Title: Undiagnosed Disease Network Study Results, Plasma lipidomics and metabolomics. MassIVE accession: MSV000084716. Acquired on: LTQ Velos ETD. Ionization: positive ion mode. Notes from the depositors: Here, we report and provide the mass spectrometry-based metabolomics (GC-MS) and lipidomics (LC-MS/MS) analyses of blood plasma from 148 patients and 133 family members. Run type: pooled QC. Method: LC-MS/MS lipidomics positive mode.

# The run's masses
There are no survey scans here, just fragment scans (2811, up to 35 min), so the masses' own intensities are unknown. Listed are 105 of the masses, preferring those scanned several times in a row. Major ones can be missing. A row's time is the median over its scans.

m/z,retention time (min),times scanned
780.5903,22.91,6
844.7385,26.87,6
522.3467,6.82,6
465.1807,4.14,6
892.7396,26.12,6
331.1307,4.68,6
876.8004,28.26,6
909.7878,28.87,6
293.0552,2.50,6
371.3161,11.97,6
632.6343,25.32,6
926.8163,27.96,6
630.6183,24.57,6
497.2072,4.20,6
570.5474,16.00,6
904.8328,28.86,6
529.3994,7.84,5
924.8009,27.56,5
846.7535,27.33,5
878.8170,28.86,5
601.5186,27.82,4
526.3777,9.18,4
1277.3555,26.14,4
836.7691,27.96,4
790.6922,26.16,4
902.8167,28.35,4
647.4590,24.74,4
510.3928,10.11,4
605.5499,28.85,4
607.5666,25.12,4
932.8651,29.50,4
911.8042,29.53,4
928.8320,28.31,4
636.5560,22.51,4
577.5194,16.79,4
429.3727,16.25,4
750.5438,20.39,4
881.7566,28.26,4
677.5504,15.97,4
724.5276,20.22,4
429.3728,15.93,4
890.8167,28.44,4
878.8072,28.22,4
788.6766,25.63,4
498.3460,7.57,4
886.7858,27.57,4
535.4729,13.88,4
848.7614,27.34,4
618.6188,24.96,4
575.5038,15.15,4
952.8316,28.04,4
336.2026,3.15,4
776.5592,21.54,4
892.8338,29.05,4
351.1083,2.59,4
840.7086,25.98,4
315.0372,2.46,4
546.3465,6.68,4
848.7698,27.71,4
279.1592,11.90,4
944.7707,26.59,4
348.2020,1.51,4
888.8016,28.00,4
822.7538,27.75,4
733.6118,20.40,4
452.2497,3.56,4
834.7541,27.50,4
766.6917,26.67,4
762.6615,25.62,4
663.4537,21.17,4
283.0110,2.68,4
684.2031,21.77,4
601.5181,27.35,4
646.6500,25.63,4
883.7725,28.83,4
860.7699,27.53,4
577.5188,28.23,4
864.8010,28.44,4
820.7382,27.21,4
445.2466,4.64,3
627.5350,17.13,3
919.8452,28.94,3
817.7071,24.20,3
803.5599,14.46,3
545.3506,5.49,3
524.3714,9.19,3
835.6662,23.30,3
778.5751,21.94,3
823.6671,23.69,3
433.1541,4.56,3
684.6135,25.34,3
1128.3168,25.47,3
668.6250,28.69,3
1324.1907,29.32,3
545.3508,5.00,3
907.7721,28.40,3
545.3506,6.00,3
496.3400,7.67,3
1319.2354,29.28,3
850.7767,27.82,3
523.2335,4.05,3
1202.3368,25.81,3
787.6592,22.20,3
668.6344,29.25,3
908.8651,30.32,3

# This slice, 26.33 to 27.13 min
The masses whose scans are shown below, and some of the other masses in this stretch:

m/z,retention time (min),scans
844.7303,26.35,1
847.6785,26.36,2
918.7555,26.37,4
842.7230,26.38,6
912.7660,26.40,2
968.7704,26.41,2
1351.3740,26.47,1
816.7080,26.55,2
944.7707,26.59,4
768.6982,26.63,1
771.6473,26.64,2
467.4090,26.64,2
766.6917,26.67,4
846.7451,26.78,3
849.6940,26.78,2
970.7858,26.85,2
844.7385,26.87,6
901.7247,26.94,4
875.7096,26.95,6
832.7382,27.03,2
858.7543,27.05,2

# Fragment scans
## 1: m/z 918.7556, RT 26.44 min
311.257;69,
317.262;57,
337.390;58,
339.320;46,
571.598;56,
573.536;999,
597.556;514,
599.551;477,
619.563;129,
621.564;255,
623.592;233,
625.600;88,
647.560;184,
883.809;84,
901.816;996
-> The ion is C59H100NO6+. Estimated probability 0.90. Class: Glycerolipids.

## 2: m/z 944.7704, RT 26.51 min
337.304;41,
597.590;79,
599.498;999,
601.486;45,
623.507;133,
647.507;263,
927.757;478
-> Level 3: TG 58:10 | C61H98O6 | [M+NH4]+.

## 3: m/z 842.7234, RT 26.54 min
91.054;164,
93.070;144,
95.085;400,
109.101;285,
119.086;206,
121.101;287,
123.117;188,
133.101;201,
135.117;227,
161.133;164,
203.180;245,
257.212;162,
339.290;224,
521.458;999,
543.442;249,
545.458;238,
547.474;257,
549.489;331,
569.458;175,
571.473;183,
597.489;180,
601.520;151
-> Level 3: TG 50:5 | C53H92O6 | [M+NH4]+. Only the total of carbons and double bonds is known.

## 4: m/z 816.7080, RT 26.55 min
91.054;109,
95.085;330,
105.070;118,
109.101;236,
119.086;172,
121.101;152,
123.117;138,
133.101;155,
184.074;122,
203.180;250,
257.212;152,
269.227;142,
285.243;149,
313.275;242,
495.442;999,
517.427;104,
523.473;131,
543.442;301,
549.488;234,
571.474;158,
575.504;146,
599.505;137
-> Level 3: TG 48:4 | C51H90O6 | [M+NH4]+. Sum composition; the individual chains are not resolved.

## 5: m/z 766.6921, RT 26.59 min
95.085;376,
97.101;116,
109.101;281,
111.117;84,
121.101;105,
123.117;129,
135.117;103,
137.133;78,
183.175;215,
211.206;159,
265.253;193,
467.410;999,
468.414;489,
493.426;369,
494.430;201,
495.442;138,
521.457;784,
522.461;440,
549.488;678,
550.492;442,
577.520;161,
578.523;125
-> [M+NH4]+ of TG 44:1, C47H88O6 (rule-based lipid annotation). Only the total of carbons and double bonds is known.

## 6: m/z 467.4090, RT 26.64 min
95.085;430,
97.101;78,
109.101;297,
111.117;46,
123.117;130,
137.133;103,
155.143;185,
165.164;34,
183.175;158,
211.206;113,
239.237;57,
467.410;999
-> Best ion formula, uncertain: C29H55O4+. Estimated probability 0.66. Class: Glycerolipids.

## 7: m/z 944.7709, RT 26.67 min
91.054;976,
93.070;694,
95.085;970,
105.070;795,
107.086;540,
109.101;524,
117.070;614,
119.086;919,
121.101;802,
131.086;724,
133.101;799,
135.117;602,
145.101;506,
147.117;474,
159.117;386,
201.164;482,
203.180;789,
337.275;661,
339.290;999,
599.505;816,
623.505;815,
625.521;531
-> Level 3: TG 58:10 | C61H98O6 | [M+NH4]+.

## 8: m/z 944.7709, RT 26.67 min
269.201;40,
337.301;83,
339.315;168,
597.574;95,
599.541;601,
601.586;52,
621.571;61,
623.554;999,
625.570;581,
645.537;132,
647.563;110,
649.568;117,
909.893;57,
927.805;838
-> Best ion formula, uncertain: C61H102NO6+.

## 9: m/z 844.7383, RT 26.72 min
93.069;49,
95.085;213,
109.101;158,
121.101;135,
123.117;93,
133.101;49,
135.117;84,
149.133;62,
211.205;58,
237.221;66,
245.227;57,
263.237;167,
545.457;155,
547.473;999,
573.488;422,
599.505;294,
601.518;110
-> Level 3: TG 50:4 | C53H94O6 | [M+NH4]+. Only the total of carbons and double bonds is known.

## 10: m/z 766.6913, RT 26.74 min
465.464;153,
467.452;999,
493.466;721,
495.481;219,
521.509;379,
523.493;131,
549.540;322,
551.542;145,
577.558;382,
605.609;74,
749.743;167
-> The ion is C47H92NO6+. This scan alone may not settle the call.

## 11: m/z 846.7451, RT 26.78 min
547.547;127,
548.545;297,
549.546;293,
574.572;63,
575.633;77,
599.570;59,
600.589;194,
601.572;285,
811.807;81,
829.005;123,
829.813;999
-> The ion is C53H98NO6+. What was isolated is the M+2 isotope of that ion.

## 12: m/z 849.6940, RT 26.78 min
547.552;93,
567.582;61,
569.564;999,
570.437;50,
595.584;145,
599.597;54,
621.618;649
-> Best ion formula, uncertain: C53H94NaO6+.

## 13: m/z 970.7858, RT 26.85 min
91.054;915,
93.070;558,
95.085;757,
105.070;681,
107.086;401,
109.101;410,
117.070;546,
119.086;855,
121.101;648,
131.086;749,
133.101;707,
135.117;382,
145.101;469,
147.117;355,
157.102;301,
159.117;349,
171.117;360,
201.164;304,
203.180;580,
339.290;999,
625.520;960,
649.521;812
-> triacylglycerol; TG 60:11; C63H100O6; [M+NH4]+. Sum composition; the individual chains are not resolved.

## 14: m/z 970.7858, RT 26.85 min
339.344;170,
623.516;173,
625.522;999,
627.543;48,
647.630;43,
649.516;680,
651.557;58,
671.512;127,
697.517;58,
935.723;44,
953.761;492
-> The ion is C63H104NO6+. Estimated probability 0.96. Class: Glycerolipids.

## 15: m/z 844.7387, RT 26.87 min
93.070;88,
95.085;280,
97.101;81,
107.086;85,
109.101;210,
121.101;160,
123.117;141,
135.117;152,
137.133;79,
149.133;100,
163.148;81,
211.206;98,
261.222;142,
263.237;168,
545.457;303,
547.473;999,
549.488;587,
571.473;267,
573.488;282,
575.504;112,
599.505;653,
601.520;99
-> [M+NH4]+ of TG 50:4, C53H94O6 (rule-based lipid annotation). Only the total of carbons and double bonds is known.

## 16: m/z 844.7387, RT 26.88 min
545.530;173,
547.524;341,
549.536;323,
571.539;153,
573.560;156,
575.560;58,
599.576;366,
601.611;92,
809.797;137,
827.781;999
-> The ion is C53H98NO6+. This scan alone may not settle the call. Much of the strong signal is not assigned to this ion.

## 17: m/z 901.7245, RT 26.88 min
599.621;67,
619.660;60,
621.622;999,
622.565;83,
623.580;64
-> The ion is C57H98NaO6+. This scan alone may not settle the call.

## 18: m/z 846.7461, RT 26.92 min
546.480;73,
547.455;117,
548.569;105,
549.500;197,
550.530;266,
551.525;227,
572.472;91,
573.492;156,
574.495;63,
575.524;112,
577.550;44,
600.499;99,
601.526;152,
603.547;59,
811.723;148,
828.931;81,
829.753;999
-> The ion is C53H98NO6+. What was isolated is the M+2 isotope of that ion.

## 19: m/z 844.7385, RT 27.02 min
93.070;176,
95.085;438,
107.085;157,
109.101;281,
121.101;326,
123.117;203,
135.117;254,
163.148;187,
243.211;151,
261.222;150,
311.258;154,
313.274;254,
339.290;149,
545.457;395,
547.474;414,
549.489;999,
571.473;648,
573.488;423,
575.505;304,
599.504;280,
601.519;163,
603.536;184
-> triacylglycerol; TG 50:4; C53H94O6; [M+NH4]+.

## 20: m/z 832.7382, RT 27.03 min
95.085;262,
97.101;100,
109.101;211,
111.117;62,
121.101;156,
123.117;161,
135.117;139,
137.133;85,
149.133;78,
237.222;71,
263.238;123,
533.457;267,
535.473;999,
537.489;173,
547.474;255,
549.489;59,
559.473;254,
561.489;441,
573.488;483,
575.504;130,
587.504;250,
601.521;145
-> Lipid: TG 49:3 (C52H94O6, [M+NH4]+). Sum composition; the individual chains are not resolved.

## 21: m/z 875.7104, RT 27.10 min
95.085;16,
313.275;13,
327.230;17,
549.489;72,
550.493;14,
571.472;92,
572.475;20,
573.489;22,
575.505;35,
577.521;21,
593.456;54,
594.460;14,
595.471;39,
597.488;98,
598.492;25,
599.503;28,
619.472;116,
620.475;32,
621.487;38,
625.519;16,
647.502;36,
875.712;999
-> C55H96NaO6+; most likely C55H96O6 as [M+Na]+. No structure assigned. Estimated probability 0.96. Class: Glycerolipids.

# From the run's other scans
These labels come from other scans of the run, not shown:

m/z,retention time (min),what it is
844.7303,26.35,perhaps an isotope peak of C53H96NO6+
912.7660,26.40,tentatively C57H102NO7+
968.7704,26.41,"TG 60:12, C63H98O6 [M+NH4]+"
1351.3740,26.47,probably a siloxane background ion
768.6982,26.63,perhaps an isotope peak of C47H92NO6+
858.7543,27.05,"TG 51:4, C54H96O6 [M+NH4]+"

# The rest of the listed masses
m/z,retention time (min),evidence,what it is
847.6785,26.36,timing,probably [M+Na]+ of the molecule that gives 842.7230 (TG 50:5)
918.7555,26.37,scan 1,C59H100NO6+
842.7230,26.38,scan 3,"TG 50:5, C53H92O6 [M+NH4]+"
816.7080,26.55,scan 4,"TG 48:4, C51H90O6 [M+NH4]+"
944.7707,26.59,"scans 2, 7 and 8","TG 58:10, C61H98O6 [M+NH4]+"
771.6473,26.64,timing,probably [M+Na]+ of the molecule that gives 766.6917 (TG 44:1)
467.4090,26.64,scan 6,tentatively C29H55O4+
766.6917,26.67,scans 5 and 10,"TG 44:1, C47H88O6 [M+NH4]+"
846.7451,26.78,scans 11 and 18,perhaps an isotope peak of C53H98NO6+
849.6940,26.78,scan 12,tentatively C53H94NaO6+
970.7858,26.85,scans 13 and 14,"TG 60:11, C63H100O6 [M+NH4]+"
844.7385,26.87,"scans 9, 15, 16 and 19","TG 50:4, C53H94O6 [M+NH4]+"
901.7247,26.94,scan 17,probably C57H98NaO6+
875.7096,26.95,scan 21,probably C55H96O6 [M+Na]+
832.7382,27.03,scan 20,"TG 49:3, C52H94O6 [M+NH4]+"

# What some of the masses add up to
- At 26.38 min, 2 masses probably come from one molecule, TG 50:5 (C53H92O6): 842.7230 [M+NH4]+ and 847.6785 [M+Na]+.
- At 26.67 min, 2 masses probably come from one molecule, TG 44:1 (C47H88O6): 766.6917 [M+NH4]+ and 771.6473 [M+Na]+.